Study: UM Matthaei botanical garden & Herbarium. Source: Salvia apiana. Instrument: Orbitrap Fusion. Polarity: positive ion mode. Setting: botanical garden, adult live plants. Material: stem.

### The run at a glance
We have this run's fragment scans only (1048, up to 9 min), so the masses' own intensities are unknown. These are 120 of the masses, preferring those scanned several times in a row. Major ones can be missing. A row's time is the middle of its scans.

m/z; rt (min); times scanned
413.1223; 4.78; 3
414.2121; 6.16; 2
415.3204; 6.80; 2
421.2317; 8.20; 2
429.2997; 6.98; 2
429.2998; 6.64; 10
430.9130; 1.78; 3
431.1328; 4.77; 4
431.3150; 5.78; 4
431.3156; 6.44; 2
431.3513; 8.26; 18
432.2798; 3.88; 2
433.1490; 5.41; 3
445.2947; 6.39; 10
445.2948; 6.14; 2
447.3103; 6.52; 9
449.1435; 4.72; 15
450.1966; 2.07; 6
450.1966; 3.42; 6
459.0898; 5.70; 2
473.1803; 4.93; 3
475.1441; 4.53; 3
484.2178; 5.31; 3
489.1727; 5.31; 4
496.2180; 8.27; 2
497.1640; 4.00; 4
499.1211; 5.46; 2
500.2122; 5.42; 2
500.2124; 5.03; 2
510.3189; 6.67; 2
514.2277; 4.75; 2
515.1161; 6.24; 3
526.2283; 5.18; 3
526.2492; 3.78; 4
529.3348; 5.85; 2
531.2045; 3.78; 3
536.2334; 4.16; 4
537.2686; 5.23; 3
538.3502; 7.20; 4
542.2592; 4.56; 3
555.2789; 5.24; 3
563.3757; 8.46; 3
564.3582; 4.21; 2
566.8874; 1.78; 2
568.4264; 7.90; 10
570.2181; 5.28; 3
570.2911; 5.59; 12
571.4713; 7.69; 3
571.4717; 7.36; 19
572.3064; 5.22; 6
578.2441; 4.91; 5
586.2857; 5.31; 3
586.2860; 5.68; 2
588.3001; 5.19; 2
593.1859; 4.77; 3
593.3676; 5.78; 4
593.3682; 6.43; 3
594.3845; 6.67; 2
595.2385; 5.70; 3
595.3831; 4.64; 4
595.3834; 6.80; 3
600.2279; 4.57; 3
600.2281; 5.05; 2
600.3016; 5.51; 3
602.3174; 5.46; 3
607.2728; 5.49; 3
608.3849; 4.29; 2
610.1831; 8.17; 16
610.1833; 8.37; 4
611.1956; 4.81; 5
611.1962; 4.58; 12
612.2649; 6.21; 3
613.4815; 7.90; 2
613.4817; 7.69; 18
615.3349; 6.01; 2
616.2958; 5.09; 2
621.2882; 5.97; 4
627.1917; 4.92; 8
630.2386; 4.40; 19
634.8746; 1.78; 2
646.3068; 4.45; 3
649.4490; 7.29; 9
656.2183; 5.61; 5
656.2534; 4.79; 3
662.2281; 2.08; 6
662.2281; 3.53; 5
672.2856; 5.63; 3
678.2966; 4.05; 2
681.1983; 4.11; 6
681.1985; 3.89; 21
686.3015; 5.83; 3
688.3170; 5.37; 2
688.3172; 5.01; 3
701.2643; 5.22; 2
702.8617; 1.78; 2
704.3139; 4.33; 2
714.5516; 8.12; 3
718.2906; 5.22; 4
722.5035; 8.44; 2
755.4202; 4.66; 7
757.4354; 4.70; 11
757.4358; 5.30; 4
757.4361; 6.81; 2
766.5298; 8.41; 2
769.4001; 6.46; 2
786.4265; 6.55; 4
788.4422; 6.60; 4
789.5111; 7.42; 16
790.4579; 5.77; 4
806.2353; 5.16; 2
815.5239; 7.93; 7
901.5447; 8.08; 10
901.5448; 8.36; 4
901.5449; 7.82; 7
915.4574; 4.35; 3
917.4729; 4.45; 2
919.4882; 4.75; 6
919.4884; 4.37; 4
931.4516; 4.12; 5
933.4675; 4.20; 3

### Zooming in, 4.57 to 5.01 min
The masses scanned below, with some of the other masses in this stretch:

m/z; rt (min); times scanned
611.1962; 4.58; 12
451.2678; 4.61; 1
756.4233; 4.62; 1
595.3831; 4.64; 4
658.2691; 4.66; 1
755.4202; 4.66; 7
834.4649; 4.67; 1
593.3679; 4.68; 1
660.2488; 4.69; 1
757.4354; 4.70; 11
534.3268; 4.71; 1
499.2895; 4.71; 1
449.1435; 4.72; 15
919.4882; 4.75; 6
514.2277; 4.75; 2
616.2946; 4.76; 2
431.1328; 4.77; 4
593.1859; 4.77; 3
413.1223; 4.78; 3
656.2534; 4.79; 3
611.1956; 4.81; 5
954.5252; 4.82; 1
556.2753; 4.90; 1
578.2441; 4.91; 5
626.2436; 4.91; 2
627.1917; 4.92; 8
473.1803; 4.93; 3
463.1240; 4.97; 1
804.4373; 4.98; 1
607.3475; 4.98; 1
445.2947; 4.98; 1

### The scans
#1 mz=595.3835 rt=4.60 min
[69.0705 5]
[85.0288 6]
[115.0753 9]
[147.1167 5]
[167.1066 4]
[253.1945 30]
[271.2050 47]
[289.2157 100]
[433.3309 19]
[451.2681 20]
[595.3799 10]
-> Ion C33H55O9+, likely [M+H]+ of C33H54O9; structure open. Likely class: Steroids and steroid derivatives.
Peak formulas, by exact mass:
595.3799 C33H55O9+ precursor
451.2681 C25H39O7+
433.3309 C27H45O4+
289.2157 C19H29O2+
271.2050 C19H27O+
253.1945 C19H25+
167.1066 C10H15O2+
147.1167 C11H15+
115.0753 C6H11O2+
85.0288 C4H5O2+
69.0705 C5H9+

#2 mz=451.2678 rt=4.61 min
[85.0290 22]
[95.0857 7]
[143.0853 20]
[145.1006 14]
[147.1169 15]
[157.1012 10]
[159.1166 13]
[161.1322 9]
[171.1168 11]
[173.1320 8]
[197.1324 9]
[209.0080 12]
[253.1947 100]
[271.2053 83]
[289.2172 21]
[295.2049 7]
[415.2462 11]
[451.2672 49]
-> Best ion formula, uncertain: C25H39O7+. May be an in-source fragment.
Peak formulas, by exact mass:
451.2672 C25H39O7+ precursor
415.2462 C25H35O5+ loss of 2 H2O
289.2172 C19H29O2+
271.2053 C19H27O+
253.1947 C19H25+
209.0080 C9H5O6+
197.1324 C15H17+
173.1320 C13H17+
171.1168 C13H15+
161.1322 C12H17+
159.1166 C12H15+
157.1012 C12H13+
147.1169 C11H15+
145.1006 C11H13+
143.0853 C11H11+
95.0857 C7H11+
85.0290 C4H5O2+

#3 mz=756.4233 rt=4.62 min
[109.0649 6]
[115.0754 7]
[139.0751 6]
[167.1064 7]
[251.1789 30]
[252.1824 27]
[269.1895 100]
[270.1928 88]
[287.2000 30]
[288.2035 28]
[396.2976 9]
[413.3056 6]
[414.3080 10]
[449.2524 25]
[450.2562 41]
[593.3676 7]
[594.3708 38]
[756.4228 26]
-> Composition C39H63O14+; not identified further. The selected precursor is its M+1 isotope peak.

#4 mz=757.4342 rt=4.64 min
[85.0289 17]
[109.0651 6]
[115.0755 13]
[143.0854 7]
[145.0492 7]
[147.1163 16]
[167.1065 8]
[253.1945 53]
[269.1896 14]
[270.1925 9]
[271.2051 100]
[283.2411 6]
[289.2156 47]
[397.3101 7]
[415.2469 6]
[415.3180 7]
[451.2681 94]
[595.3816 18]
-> Ion C39H65O14+, likely [M+H]+ of C39H64O14; structure open. Likely class: Steroids and steroid derivatives.
Peak formulas, by exact mass:
595.3816 C33H55O9+
451.2681 C25H39O7+
415.2469 C25H35O5+
397.3101 C27H41O2+
289.2156 C19H29O2+
283.2411 C21H31+
271.2051 C19H27O+
269.1896 C19H25O+
253.1945 C19H25+
167.1065 C10H15O2+
147.1163 C11H15+
145.0492 C6H9O4+
143.0854 C11H11+
115.0755 C6H11O2+
109.0651 C7H9O+
85.0289 C4H5O2+

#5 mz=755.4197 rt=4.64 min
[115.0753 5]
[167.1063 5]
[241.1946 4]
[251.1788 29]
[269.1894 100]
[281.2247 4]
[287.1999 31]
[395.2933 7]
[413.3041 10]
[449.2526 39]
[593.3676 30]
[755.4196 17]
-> Composition C39H63O14+; not identified further. Likely class: Steroids and steroid derivatives.
Peak formulas, by exact mass:
755.4196 C39H63O14+ precursor
593.3676 C33H53O9+
449.2526 C25H37O7+
413.3041 C27H41O3+
395.2933 C27H39O2+
287.1999 C19H27O2+
269.1894 C19H25O+
251.1788 C19H23+
241.1946 C18H25+
167.1063 C10H15O2+
115.0753 C6H11O2+

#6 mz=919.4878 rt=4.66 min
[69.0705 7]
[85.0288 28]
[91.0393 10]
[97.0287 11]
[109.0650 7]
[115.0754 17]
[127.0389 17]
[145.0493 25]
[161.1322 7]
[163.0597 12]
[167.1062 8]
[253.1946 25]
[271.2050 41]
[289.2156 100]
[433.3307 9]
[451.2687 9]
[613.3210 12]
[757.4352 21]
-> Level 3: related to the [M+H]+ ion of Protodeltonin, CC(CCC1(O)OC2CC3C4CC=C5CC(OC6OC(CO)C(OC7OC(CO)C(O)C(O)C7O)C(O)C6OC6OC(C)C(O)C(O)C6O)CCC5(C)C4CCC3(C)C2C1C)COC1OC(CO)C(O)C(O)C1O, with -C6H10O4 (-146.0579 Da). 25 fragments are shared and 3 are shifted. Ion C45H75O19+, neutral C45H74O19. Treat the relationship as a lead only.
Peak formulas, by exact mass:
757.4352 C39H65O14+
613.3210 C31H49O12+
433.3307 C27H45O4+
289.2156 C19H29O2+
271.2050 C19H27O+
253.1946 C19H25+
167.1062 C10H15O2+
163.0597 C6H11O5+
161.1322 C12H17+
145.0493 C6H9O4+
127.0389 C6H7O3+
115.0754 C6H11O2+
109.0650 C7H9O+
97.0287 C5H5O2+
85.0288 C4H5O2+

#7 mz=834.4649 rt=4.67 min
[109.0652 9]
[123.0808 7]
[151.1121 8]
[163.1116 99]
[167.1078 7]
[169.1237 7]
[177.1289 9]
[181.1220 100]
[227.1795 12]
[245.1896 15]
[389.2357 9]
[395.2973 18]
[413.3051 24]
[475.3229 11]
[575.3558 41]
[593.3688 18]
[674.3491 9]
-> Fragments with one fitting formula: 151.1121 C10H15O+, 123.0808 C8H11O+, 109.0652 C7H9O+.

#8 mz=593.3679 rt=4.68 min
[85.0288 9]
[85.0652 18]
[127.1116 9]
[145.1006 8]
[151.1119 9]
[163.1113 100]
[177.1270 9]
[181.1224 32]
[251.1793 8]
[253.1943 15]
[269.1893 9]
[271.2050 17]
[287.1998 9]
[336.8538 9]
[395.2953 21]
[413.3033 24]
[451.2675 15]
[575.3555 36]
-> Ion C33H53O9+, likely [M+H]+ of C33H52O9; structure open. Likely class: Steroids and steroid derivatives.
Peak formulas, by exact mass:
575.3555 C33H51O8+ loss of H2O
451.2675 C25H39O7+
413.3033 C27H41O3+
395.2953 C27H39O2+
287.1998 C19H27O2+
271.2050 C19H27O+
269.1893 C19H25O+
253.1943 C19H25+
251.1793 C19H23+
181.1224 C11H17O2+
177.1270 C12H17O+
163.1113 C11H15O+
151.1119 C10H15O+
145.1006 C11H13+
127.1116 C8H15O+
85.0652 C5H9O+
85.0288 C4H5O2+

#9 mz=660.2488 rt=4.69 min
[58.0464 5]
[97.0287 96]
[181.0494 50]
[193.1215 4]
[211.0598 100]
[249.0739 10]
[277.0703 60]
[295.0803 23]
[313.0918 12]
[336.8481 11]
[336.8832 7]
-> Ion C29H42NO16+, likely [M+NH4]+ of C29H38O16; structure open. Likely class: Tannins.
Peak formulas, by exact mass:
313.0918 C14H17O8+
295.0803 C14H15O7+
277.0703 C14H13O6+
211.0598 C10H11O5+
193.1215 C12H17O2+
181.0494 C9H9O4+
97.0287 C5H5O2+
Candidates for C29H38O16 [M+NH4]+, with the chance of each:
COc1cc(CCOC2OC(COC3OCC(O)(COC(=O)c4cc(OC)c(O)c(OC)c4)C3O)C(O)C(O)C2O)ccc1O (in silico) 0.19
COc1cc(CCO)ccc1OC1OC(COC2OCC(O)(COC(=O)c3cc(OC)c(O)c(OC)c3)C2O)C(O)C(O)C1O (in silico) 0.03
something else 0.78

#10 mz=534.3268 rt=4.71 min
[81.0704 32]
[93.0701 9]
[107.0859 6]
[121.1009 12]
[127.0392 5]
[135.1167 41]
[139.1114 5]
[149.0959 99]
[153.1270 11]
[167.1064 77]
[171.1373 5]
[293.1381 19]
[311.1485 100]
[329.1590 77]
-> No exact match. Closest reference: Cuniloside, CC(C)(O)C1CC=C(C(=O)OCC2OC(OC(=O)C3=CCC(C(C)(C)O)CC3)C(O)C(O)C2O)CC1 ([M+NH4]+ 530.2960), shifted by +4.0313 (+H4). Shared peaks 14, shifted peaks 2. Ion C26H48NO10+, neutral C26H44O10. Likely change: four more hydrogens. Treat the relationship as a lead only.
Peak formulas, by exact mass:
329.1590 C16H25O7+
293.1381 C16H21O5+
171.1373 C10H19O2+
167.1064 C10H15O2+
153.1270 C10H17O+
149.0959 C10H13O+
139.1114 C9H15O+
135.1167 C10H15+
127.0392 C6H7O3+
121.1009 C9H13+
107.0859 C8H11+
93.0701 C7H9+
81.0704 C6H9+

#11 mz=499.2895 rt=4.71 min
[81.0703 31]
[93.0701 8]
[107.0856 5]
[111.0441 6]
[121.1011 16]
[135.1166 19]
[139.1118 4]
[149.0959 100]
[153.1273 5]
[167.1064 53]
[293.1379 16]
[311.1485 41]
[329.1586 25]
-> Elutes with scan 10, and together they fit one molecule, C26H44O10, as [M+NH4]+ there and [M+H-H2O]+ here. So this ion is probably C26H43O9+.
Peak formulas, by exact mass:
329.1586 C16H25O7+
311.1485 C16H23O6+
293.1379 C16H21O5+
167.1064 C10H15O2+
153.1273 C10H17O+
149.0959 C10H13O+
139.1118 C9H15O+
135.1166 C10H15+
121.1011 C9H13+
111.0441 C6H7O2+
107.0856 C8H11+
93.0701 C7H9+
81.0703 C6H9+

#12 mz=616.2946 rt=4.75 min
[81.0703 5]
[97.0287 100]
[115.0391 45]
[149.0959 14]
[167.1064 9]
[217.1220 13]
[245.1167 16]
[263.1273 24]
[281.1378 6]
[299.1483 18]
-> Best ion formula, uncertain: C29H46NO13+.
Peak formulas, by exact mass:
299.1483 C15H23O6+
281.1378 C15H21O5+
263.1273 C15H19O4+
245.1167 C15H17O3+
217.1220 C14H17O2+
167.1064 C10H15O2+
149.0959 C10H13O+
115.0391 C5H7O3+
97.0287 C5H5O2+
81.0703 C6H9+

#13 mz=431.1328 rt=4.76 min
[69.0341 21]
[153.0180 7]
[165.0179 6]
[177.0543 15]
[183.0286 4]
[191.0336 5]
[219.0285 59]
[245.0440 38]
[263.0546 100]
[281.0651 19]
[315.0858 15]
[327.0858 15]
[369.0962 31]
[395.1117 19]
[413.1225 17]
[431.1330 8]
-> Composition C22H23O9+; not identified further. Likely class: Flavonoids.
Peak formulas, by exact mass:
431.1330 C22H23O9+ precursor
413.1225 C22H21O8+ loss of H2O
395.1117 C22H19O7+ loss of 2 H2O
369.0962 C20H17O7+ loss of C2H6O2
327.0858 C18H15O6+
315.0858 C17H15O6+
281.0651 C13H13O7+
263.0546 C13H11O6+
245.0440 C13H9O5+
219.0285 C11H7O5+
191.0336 C10H7O4+
183.0286 C8H7O5+
177.0543 C10H9O3+
165.0179 C8H5O4+
153.0180 C7H5O4+
69.0341 C4H5O+

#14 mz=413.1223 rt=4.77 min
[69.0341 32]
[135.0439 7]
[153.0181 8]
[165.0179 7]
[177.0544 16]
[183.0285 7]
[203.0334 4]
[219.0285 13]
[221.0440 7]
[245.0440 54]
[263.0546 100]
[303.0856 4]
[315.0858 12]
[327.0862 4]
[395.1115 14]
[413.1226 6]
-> Composition C22H21O8+; not identified further.
Peak formulas, by exact mass:
413.1226 C22H21O8+ precursor
395.1115 C22H19O7+ loss of H2O
327.0862 C18H15O6+ loss of C4H6O2
315.0858 C17H15O6+ loss of C5H6O2
303.0856 C16H15O6+
263.0546 C13H11O6+
245.0440 C13H9O5+
221.0440 C11H9O5+
219.0285 C11H7O5+
203.0334 C11H7O4+
183.0285 C8H7O5+
177.0544 C10H9O3+
165.0179 C8H5O4+
153.0181 C7H5O4+
135.0439 C8H7O2+
69.0341 C4H5O+

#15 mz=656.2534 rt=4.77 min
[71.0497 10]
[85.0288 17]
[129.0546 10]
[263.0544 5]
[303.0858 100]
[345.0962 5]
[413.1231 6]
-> Ion C30H42NO15+, likely [M+NH4]+ of C30H38O15; structure open. Likely class: Flavonoids.
Peak formulas, by exact mass:
345.0962 C18H17O7+
303.0858 C16H15O6+
263.0544 C13H11O6+
129.0546 C6H9O3+
85.0288 C4H5O2+
71.0497 C4H7O+

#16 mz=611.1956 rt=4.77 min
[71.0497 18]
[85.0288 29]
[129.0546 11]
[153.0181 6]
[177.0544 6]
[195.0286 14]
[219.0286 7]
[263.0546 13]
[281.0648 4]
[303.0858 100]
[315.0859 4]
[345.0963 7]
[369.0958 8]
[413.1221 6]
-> Neohesperidin, COc1ccc(C2CC(=O)c3c(O)cc(OC4OC(CO)C(O)C(O)C4OC4OC(C)C(O)C(O)C4O)cc3O2)cc1O or a close isomer (C28H34O15, [M+H]+). Likely class: Flavonoids.
Peak formulas, by exact mass:
413.1221 C22H21O8+
369.0958 C20H17O7+
345.0963 C18H17O7+
315.0859 C17H15O6+
303.0858 C16H15O6+
281.0648 C13H13O7+
263.0546 C13H11O6+
219.0286 C11H7O5+
195.0286 C9H7O5+
177.0544 C10H9O3+
153.0181 C7H5O4+
129.0546 C6H9O3+
85.0288 C4H5O2+
71.0497 C4H7O+

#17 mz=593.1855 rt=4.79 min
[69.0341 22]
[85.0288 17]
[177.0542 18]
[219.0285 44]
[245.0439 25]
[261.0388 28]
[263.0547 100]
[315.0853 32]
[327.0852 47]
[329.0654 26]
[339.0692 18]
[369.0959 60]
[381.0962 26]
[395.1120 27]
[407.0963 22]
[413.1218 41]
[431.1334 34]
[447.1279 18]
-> Composition C28H33O14+; not identified further.
Peak formulas, by exact mass:
447.1279 C22H23O10+
431.1334 C22H23O9+
413.1218 C22H21O8+
407.0963 C19H19O10+
395.1120 C22H19O7+
381.0962 C21H17O7+
369.0959 C20H17O7+
339.0692 C15H15O9+
329.0654 C17H13O7+
327.0852 C18H15O6+
315.0853 C17H15O6+
263.0547 C13H11O6+
261.0388 C13H9O6+
245.0439 C13H9O5+
219.0285 C11H7O5+
177.0542 C10H9O3+
85.0288 C4H5O2+
69.0341 C4H5O+

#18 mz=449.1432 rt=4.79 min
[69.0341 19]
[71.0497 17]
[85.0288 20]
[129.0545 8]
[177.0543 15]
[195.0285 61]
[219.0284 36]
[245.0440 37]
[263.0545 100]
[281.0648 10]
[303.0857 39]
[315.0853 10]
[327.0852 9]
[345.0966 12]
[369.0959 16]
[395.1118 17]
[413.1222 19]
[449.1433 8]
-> Ion C22H25O10+, likely [M+H]+ of C22H24O10; structure open. Likely class: Flavonoids.
Peak formulas, by exact mass:
449.1433 C22H25O10+ precursor
413.1222 C22H21O8+ loss of 2 H2O
395.1118 C22H19O7+ loss of 3 H2O
369.0959 C20H17O7+
345.0966 C18H17O7+
327.0852 C18H15O6+
315.0853 C17H15O6+
303.0857 C16H15O6+
281.0648 C13H13O7+
263.0545 C13H11O6+
245.0440 C13H9O5+
219.0284 C11H7O5+
195.0285 C9H7O5+
177.0543 C10H9O3+
129.0545 C6H9O3+
85.0288 C4H5O2+
71.0497 C4H7O+
69.0341 C4H5O+

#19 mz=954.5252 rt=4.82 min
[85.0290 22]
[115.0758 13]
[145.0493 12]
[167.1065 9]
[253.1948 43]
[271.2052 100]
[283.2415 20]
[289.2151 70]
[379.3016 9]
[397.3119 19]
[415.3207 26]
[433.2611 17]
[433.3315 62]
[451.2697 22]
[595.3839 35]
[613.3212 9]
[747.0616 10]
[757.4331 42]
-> Fragments with one fitting formula: 115.0758 C6H11O2+, 85.0290 C4H5O2+.

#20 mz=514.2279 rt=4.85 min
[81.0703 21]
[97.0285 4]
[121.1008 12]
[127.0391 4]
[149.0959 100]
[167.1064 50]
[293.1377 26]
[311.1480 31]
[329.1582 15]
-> Ion C24H36NO11+, likely [M+NH4]+ of C24H32O11; structure open. Likely class: Tannins.
Peak formulas, by exact mass:
329.1582 C16H25O7+
311.1480 C16H23O6+
293.1377 C16H21O5+
167.1064 C10H15O2+
149.0959 C10H13O+
127.0391 C6H7O3+
121.1008 C9H13+
97.0285 C5H5O2+
81.0703 C6H9+
Candidates for C24H32O11 [M+NH4]+, with the chance of each:
COc1cc(C(=O)O)ccc1OC1OC(COC(=O)C2=CCC(C(C)(C)O)CC2)C(O)C(O)C1O (in silico) 0.17
something else 0.83

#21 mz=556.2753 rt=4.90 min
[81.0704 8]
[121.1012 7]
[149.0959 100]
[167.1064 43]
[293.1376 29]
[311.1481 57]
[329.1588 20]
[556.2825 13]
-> Ion C27H42NO11+, likely [M+NH4]+ of C27H38O11; structure open. Likely class: Lignan glycosides. A better scan would help confirm this.
Peak formulas, by exact mass:
329.1588 C16H25O7+
311.1481 C16H23O6+
293.1376 C16H21O5+
167.1064 C10H15O2+
149.0959 C10H13O+
121.1012 C9H13+
81.0704 C6H9+

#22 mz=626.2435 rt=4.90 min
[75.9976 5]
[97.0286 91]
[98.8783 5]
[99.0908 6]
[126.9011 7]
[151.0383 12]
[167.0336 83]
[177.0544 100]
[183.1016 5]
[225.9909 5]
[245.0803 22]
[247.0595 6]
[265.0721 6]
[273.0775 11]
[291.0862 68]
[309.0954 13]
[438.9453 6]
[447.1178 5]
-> Ion C29H40NO14+, likely [M+NH4]+ of C29H36O14; structure open.
Peak formulas, by exact mass:
309.0954 C15H17O7+
291.0862 C15H15O6+
273.0775 C18H11NO2+•
247.0595 C13H11O5+
245.0803 C14H13O4+
183.1016 C10H15O3+
177.0544 C10H9O3+
167.0336 C8H7O4+
151.0383 C8H7O3+
97.0286 C5H5O2+

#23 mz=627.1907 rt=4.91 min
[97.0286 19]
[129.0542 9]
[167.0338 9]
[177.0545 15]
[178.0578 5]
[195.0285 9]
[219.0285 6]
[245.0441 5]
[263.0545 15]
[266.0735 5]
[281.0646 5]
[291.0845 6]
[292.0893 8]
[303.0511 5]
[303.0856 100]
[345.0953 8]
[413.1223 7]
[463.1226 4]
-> Ion C28H35O16+, likely [M+H]+ of C28H34O16; structure open.
Peak formulas, by exact mass:
463.1226 C22H23O11+
413.1223 C22H21O8+
345.0953 C18H17O7+
303.0856 C16H15O6+
303.0511 C15H11O7+
281.0646 C13H13O7+
263.0545 C13H11O6+
245.0441 C13H9O5+
219.0285 C11H7O5+
195.0285 C9H7O5+
177.0545 C10H9O3+
167.0338 C8H7O4+
129.0542 C6H9O3+
97.0286 C5H5O2+

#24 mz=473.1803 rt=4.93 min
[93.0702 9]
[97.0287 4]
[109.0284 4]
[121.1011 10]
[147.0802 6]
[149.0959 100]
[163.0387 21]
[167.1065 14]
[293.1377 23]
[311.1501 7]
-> Best ion formula, uncertain: C25H29O9+.
Peak formulas, by exact mass:
311.1501 C16H23O6+
293.1377 C16H21O5+
167.1065 C10H15O2+
163.0387 C9H7O3+
149.0959 C10H13O+
147.0802 C10H11O+
121.1011 C9H13+
109.0284 C6H5O2+
97.0287 C5H5O2+
93.0702 C7H9+

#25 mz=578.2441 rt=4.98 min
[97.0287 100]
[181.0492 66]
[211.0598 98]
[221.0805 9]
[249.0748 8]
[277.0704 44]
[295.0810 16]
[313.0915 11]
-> Ion C25H40NO14+, likely [M+NH4]+ of C25H36O14; structure open. Likely class: Tannins.
Peak formulas, by exact mass:
313.0915 C14H17O8+
295.0810 C14H15O7+
277.0704 C14H13O6+
249.0748 C13H13O5+
221.0805 C12H13O4+
211.0598 C10H11O5+
181.0492 C9H9O4+
97.0287 C5H5O2+
Candidates for C25H36O14 [M+NH4]+, with the chance of each:
COc1cc(C(=O)OCC2(O)COC(OCC3OC(OCC=C(C)C)C(O)C(O)C3O)C2O)cc(OC)c1O (in silico) 0.11
something else 0.89

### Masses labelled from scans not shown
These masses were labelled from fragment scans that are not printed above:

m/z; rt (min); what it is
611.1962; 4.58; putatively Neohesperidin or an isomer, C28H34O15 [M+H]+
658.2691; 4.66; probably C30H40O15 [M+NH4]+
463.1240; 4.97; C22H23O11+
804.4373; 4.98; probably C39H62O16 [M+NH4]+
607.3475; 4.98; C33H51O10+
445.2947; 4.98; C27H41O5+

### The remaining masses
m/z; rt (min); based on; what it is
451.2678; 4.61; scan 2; tentatively C25H39O7+
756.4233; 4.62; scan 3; perhaps an isotope peak of C39H63O14+
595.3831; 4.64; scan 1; probably C33H54O9 [M+H]+
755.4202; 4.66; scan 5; C39H63O14+
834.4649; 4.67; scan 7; unknown
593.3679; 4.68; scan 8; probably C33H52O9 [M+H]+
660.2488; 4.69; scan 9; probably C29H38O16 [M+NH4]+
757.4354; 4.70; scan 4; probably C39H64O14 [M+H]+
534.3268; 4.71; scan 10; probably C26H44O10 [M+NH4]+
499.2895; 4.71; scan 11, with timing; probably [M+H-H2O]+ of the molecule that gives 534.3268 (C26H44O10)
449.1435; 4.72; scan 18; probably C22H24O10 [M+H]+
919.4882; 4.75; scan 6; probably C45H74O19 [M+H]+
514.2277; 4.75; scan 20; probably C24H32O11 [M+NH4]+
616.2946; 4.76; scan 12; tentatively C29H46NO13+
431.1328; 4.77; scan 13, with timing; probably [M+H-H2O]+ of the molecule that gives 449.1435 (C22H24O10)
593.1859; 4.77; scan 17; C28H33O14+
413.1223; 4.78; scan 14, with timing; probably [M+H-2H2O]+ of the molecule that gives 449.1435 (C22H24O10)
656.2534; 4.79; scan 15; probably C30H38O15 [M+NH4]+
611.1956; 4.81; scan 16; Neohesperidin or an isomer, C28H34O15 [M+H]+
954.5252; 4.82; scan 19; unknown
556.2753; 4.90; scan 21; probably C27H38O11 [M+NH4]+
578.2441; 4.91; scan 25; probably C25H36O14 [M+NH4]+
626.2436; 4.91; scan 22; probably C29H36O14 [M+NH4]+
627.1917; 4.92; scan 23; probably C28H34O16 [M+H]+
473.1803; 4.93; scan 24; tentatively C25H29O9+

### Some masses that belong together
- At 4.71 min, 2 masses probably come from one molecule, C26H44O10: 534.3268 [M+NH4]+ and 499.2895 [M+H-H2O]+.
- At 4.72 min, 3 masses probably come from one molecule, C22H24O10: 449.1435 [M+H]+, 431.1328 [M+H-H2O]+ and 413.1223 [M+H-2H2O]+.